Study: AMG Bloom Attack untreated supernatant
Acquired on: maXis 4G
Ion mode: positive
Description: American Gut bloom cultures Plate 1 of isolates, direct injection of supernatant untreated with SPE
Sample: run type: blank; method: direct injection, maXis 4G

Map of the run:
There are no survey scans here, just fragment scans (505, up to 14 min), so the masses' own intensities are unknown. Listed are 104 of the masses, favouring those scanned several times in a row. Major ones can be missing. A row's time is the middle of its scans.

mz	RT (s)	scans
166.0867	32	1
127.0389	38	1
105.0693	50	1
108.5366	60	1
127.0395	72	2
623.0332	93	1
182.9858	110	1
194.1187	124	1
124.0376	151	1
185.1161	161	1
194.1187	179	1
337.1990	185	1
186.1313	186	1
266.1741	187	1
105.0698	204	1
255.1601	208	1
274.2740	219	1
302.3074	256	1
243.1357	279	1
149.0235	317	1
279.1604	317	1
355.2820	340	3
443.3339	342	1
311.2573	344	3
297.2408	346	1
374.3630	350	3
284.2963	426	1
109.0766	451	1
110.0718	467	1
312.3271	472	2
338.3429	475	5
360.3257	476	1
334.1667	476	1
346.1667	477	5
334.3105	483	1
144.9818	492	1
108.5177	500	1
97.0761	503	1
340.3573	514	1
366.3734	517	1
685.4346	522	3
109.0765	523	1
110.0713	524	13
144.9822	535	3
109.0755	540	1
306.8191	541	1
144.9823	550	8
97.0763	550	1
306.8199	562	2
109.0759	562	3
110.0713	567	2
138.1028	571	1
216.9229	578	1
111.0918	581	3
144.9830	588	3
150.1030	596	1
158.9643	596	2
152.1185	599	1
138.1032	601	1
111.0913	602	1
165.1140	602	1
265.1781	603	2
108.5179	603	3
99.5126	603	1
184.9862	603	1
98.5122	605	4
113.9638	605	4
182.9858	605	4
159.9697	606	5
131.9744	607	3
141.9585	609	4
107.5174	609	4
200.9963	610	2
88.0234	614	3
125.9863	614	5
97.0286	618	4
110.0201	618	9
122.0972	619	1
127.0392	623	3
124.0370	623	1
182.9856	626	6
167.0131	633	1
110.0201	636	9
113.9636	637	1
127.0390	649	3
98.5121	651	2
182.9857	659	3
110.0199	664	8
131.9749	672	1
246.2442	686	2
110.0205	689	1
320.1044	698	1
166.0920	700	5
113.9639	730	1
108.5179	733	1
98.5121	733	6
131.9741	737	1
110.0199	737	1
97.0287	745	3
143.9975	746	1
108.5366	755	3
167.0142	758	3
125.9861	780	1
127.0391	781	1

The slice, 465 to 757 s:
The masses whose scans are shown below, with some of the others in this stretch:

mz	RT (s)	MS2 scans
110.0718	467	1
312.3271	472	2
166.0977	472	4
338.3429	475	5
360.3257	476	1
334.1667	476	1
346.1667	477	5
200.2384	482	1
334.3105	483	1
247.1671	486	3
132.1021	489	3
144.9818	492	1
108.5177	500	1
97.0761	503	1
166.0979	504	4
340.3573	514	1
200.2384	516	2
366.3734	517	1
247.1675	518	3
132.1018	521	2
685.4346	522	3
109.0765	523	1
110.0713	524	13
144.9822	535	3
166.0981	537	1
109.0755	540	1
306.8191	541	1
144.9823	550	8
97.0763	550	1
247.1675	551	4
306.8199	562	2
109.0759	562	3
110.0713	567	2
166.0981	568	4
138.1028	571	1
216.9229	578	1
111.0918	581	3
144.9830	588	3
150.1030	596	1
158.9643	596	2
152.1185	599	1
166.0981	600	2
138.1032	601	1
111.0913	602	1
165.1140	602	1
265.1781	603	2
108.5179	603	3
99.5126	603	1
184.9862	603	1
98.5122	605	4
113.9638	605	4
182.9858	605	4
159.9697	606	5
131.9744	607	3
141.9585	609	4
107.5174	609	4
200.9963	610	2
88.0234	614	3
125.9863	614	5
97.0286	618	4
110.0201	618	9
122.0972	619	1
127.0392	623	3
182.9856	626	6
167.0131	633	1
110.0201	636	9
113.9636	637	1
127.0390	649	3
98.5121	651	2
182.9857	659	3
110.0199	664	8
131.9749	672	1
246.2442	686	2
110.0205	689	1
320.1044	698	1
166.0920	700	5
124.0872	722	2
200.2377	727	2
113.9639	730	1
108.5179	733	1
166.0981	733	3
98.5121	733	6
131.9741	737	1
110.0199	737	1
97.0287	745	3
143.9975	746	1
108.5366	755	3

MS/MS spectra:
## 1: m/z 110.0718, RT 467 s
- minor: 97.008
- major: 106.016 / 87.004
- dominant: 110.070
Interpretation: Tentative composition C5H8N3+. A better scan would help confirm this.

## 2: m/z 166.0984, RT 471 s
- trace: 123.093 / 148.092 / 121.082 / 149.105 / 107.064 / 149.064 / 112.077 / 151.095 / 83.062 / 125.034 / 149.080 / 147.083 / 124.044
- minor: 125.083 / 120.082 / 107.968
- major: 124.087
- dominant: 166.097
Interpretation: Mass differences fit C2H2O to 124.087. Ion C8H12N3O+, likely [M+H]+ of C8H11N3O; structure open. A better scan would help confirm this. Estimated probability 0.81.

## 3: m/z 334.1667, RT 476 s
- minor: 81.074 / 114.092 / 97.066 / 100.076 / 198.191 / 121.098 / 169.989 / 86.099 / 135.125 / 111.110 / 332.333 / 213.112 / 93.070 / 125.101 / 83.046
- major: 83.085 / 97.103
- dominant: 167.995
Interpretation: By mass alone: 114.092 C6H12NO+, 100.076 C5H10NO+, 97.066 C6H9O+, 93.070 C7H9+, 83.085 C6H11+. Formula: undetermined. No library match.

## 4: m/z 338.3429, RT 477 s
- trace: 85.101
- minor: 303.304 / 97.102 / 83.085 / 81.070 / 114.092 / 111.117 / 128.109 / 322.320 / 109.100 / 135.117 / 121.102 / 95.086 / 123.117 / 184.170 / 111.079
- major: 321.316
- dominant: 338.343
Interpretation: Neutral losses: H3N (ammonia) to 321.316. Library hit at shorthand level: FA 22:1 amide | C22H43NO | [M+H]+.

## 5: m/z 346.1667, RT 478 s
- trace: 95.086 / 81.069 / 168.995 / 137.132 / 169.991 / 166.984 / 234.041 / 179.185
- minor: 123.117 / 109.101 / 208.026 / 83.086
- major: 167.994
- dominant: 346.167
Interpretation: Tentative composition C19H24NO5+. This spectrum alone may not be enough to confirm it. Estimated probability 0.50.

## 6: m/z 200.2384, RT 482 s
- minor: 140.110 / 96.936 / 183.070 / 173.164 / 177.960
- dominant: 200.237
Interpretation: Tentative composition C13H30N+. A better scan would help confirm this.

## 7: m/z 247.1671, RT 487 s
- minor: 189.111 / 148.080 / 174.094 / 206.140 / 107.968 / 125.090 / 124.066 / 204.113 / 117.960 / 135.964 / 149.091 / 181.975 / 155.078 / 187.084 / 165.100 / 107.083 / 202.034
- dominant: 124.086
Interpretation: Composition C12H19N6+; not identified further. A better scan would help confirm this. Estimated probability 0.97.

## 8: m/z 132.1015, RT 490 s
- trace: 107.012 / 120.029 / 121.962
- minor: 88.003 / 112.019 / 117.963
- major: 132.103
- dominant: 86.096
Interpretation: Mass differences fit CH2O2 to 86.096. Tentative composition C6H14NO2+. A better scan would help confirm this. Estimated probability 0.68.
Chance of each structure for C6H13NO2 [M+H]+: 38% Leucine, CC(C)CC(N)C(=O)O; 6% Isoleucine, CCC(C)C(N)C(=O)O; 56% not listed

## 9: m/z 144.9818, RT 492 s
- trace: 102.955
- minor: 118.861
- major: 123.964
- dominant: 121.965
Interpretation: Tentative composition C2H7ClO3P+. Much of the strong signal is not assigned to this ion.

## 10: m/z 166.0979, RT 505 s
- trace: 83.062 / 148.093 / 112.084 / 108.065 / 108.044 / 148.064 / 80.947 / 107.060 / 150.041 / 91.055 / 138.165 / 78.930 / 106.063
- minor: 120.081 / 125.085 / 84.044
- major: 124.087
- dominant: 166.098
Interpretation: Mass differences fit C2H2O to 124.087. Peaks explained: 124.087 C6H10N3+, 84.044 C4H6NO+. Ion C8H12N3O+, likely [M+H]+ of C8H11N3O; structure open. Estimated probability 0.84.

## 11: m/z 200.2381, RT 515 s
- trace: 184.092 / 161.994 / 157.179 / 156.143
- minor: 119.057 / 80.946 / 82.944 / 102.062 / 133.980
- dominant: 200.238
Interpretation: Tentative composition C13H30N+.

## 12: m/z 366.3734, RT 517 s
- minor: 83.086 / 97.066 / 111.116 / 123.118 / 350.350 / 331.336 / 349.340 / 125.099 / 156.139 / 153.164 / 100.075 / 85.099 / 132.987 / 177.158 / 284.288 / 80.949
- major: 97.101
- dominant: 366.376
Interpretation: Mass differences fit H2O + NH3 to 331.336. By mass alone: 153.164 C11H21+, 123.118 C9H15+, 97.101 C7H13+, 83.086 C6H11+. Formula: undetermined. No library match.

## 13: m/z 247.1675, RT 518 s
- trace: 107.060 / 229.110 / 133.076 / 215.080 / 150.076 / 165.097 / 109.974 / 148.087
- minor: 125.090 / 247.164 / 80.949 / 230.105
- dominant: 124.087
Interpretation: Tentative composition C12H19N6+. A better scan would help confirm this. Estimated probability 0.90.

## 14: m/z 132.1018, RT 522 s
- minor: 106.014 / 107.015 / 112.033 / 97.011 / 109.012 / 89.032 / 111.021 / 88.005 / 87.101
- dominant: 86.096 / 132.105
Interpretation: Mass differences fit CH2O2 to 86.096. By mass alone: 86.096 C5H12N+. Commonly read as 86.096 (leucine or isoleucine immonium), though other structures fit. Candidate ion formulas, none certain: C6H14NO2+ 0.12. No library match.

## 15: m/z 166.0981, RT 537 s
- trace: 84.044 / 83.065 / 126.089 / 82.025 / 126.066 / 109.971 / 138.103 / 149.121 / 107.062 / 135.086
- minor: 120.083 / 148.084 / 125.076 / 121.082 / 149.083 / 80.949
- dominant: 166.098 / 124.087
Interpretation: Mass differences fit C2H2O to 124.087. Ion C8H12N3O+, likely [M+H]+ of C8H11N3O; structure open. A better scan would help confirm this. Estimated probability 0.92.
Chance of each structure for C8H11N3O [M+H]+: 7% N-(2,5-dimethylpyrimidin-4-yl)acetamide, CC(=O)Nc1nc(C)ncc1C (in silico); 3% N-(4,6-dimethylpyrimidin-2-yl)acetamide, CC(=O)Nc1nc(C)cc(C)n1; 90% not listed

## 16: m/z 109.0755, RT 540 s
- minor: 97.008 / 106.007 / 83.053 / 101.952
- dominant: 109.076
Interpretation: Composition C6H9N2+; not identified further. A better scan would help confirm this.

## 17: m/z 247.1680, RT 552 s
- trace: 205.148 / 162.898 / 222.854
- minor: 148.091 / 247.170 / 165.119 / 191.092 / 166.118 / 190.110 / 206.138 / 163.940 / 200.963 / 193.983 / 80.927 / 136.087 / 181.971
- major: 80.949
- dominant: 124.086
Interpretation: Tentative composition C12H19N6+. A better scan would help confirm this. Estimated probability 0.89.

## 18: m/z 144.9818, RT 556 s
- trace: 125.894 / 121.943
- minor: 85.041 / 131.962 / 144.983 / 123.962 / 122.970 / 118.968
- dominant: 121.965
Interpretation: Likely inorganic or metal-containing ion. Estimated probability 0.80.

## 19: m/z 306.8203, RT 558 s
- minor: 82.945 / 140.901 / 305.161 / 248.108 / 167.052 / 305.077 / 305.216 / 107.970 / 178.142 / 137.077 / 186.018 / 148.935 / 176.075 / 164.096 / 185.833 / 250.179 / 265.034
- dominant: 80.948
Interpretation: Likely inorganic or metal-containing ion. A better scan would help confirm this. Estimated probability 0.61.

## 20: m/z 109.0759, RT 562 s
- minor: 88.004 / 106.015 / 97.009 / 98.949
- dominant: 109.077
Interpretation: Tentative composition C6H9N2+. A better scan would help confirm this.

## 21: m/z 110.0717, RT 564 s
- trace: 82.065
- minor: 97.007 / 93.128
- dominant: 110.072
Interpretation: Tentative composition C5H8N3+.

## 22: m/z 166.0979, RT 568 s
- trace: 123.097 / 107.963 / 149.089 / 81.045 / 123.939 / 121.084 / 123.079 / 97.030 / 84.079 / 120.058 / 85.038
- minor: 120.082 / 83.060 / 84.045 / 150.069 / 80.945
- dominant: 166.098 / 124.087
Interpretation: Mass differences fit C2H2O to 124.087. Ion C8H12N3O+, likely [M+H]+ of C8H11N3O; structure open. A better scan would help confirm this. Estimated probability 0.88.
Chance of each structure for C8H11N3O [M+H]+: 10% N-(2,4-diaminophenyl)acetamide, CC(=O)Nc1ccc(N)cc1N; 90% not listed

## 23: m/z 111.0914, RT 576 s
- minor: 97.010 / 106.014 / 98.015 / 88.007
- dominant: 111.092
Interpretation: Tentative composition C6H11N2+. A better scan would help confirm this.

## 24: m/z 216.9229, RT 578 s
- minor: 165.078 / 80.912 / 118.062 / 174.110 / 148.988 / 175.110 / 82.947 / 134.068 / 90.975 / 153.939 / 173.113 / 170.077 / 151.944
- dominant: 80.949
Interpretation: Reads as salt cluster ion (C2O2ClF3Na3+). A better scan would help confirm this. Estimated probability 0.95.

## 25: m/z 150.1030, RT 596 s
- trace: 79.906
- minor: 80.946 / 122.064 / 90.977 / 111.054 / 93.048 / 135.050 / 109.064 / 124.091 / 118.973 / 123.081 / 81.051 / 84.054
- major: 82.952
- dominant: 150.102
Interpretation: Tentative composition C8H12N3+. A better scan would help confirm this.

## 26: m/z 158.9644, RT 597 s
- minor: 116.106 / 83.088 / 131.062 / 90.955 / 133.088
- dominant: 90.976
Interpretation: Likely salt cluster ion. A better scan would help confirm this. Estimated probability 0.95.

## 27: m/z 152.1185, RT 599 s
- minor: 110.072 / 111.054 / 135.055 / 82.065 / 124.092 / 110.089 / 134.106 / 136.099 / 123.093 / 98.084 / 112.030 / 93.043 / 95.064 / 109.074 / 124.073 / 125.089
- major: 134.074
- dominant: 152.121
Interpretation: Mass differences fit C3H6 to 110.072. By mass alone: 123.093 C7H11N2+, 82.065 C5H8N+. Formula: undetermined. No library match.

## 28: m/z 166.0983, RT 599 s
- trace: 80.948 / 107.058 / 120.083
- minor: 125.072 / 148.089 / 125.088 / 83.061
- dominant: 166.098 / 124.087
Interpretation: Mass differences fit C2H2O to 124.087. Ion C8H12N3O+, likely [M+H]+ of C8H11N3O; structure open. A better scan would help confirm this. Estimated probability 0.92.

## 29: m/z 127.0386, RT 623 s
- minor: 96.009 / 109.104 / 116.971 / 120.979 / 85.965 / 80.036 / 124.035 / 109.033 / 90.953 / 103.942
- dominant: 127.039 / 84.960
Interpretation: Tentative composition C6H7O3+. A better scan would help confirm this.

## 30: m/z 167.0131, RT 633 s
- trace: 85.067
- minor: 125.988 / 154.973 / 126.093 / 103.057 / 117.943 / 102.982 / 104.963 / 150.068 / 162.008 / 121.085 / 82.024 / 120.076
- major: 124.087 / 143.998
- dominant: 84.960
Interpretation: Likely inorganic or metal-containing ion. Estimated probability 0.80.

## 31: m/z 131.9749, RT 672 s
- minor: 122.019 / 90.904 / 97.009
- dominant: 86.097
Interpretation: Reads as iron adduct ion (FeC2H6NO2+). A better scan would help confirm this. Estimated probability 0.91.

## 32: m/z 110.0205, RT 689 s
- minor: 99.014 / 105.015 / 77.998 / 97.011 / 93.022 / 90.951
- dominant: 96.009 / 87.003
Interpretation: Likely inorganic or metal-containing ion. A better scan would help confirm this. Estimated probability 0.90.

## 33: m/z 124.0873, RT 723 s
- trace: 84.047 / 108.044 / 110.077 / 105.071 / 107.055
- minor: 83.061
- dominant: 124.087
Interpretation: Composition C6H10N3+; not identified further. Estimated probability 0.96.

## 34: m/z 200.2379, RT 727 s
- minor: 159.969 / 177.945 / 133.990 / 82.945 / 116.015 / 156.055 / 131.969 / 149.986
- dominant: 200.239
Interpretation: Tentative composition C13H30N+.

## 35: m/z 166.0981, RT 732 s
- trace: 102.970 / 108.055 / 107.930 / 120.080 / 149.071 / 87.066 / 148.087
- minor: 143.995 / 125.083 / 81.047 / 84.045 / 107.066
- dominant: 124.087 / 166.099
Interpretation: Fragment formulas: 149.071 C8H9N2O+, 124.087 C6H10N3+, 108.055 C5H6N3+, 84.045 C4H6NO+. Ion C8H12N3O+, likely [M+H]+ of C8H11N3O; structure open. Estimated probability 0.80.
Chance of each structure for C8H11N3O [M+H]+: 6% N-(2,4-diaminophenyl)acetamide, CC(=O)Nc1ccc(N)cc1N; 5% CC(=O)Nc1ccc(C)c(N)n1 (in silico); 4% CC(=O)Nc1nc(N)ccc1C (in silico); 4% CC(=O)Nc1cc(C)cc(N)n1 (in silico); 81% not listed

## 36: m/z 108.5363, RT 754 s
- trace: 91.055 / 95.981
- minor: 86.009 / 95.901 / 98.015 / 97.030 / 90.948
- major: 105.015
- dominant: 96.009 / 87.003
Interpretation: Formula: undetermined. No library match.

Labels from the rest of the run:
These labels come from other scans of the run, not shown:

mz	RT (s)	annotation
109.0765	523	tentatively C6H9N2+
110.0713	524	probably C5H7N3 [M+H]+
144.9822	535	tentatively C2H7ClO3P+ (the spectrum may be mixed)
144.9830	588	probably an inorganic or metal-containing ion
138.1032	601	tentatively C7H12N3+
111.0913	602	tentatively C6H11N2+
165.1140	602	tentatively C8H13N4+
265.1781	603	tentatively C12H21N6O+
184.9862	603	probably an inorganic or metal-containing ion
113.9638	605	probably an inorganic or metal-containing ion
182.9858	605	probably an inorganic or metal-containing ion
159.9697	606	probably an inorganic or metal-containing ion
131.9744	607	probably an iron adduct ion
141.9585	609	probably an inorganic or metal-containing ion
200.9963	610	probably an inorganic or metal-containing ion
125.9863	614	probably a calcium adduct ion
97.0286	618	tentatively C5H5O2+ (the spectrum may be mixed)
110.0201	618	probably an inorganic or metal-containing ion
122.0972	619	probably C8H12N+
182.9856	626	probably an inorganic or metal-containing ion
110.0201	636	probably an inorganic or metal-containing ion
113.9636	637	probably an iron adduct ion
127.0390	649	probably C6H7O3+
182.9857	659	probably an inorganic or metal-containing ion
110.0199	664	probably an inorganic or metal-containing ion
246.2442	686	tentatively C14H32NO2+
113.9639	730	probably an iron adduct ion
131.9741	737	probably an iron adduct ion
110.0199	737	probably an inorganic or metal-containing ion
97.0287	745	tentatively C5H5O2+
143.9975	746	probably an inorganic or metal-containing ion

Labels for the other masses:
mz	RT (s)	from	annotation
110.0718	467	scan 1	tentatively C5H8N3+
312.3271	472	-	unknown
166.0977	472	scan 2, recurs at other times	probably C8H11N3O [M+H]+ (perhaps background, or a peak's tail)
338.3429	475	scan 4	putatively FA 22:1 amide, C22H43NO [M+H]+, usually a lab contaminant
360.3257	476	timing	probably [M+Na]+ of the molecule that gives 338.3429 (putatively FA 22:1 amide), usually a lab contaminant
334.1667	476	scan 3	unknown
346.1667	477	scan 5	tentatively C19H24NO5+
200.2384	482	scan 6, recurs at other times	tentatively C13H30N+ (perhaps background, or a peak's tail)
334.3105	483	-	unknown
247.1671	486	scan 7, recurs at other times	probably C12H19N6+ (perhaps background, or a peak's tail)
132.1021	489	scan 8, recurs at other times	tentatively C6H14NO2+ (perhaps background, or a peak's tail)
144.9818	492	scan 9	tentatively C2H7ClO3P+ (the spectrum may be mixed)
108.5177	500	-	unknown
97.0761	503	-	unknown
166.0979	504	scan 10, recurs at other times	probably C8H11N3O [M+H]+ (perhaps background, or a peak's tail)
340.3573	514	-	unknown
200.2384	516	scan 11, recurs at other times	tentatively C13H30N+ (perhaps background, or a peak's tail)
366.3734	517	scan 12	unknown
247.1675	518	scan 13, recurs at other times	tentatively C12H19N6+ (perhaps background, or a peak's tail)
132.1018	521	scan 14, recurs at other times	unknown (perhaps background, or a peak's tail)
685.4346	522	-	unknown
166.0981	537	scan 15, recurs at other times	probably C8H11N3O [M+H]+ (perhaps background, or a peak's tail)
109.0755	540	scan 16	probably C6H9N2+
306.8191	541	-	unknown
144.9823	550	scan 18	probably an inorganic or metal-containing ion
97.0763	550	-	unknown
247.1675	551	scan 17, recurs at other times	tentatively C12H19N6+ (perhaps background, or a peak's tail)
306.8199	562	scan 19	probably an inorganic or metal-containing ion
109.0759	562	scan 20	tentatively C6H9N2+
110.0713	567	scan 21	tentatively C5H8N3+
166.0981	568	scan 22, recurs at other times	probably C8H11N3O [M+H]+ (perhaps background, or a peak's tail)
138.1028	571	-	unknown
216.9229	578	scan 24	probably a salt cluster ion
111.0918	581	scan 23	tentatively C6H11N2+
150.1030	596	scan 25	tentatively C8H12N3+
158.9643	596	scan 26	probably a salt cluster ion
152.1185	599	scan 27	unknown
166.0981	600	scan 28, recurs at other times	probably C8H11N3O [M+H]+ (perhaps background, or a peak's tail)
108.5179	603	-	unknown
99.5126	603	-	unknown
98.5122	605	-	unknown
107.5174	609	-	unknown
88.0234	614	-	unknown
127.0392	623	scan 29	tentatively C6H7O3+
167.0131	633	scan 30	probably an inorganic or metal-containing ion
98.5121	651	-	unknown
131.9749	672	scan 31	probably an iron adduct ion
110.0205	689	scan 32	probably an inorganic or metal-containing ion
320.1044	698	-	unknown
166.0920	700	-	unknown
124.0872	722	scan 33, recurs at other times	C6H10N3+ (perhaps background, or a peak's tail)
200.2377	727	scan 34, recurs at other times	tentatively C13H30N+ (perhaps background, or a peak's tail)
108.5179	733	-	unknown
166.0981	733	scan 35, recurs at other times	probably C8H11N3O [M+H]+ (perhaps background, or a peak's tail)
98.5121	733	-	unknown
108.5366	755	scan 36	unknown

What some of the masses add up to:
- At 475 s, 2 masses probably come from one molecule, putatively FA 22:1 amide (C22H43NO), usually a lab contaminant: 338.3429 [M+H]+ and 360.3257 [M+Na]+.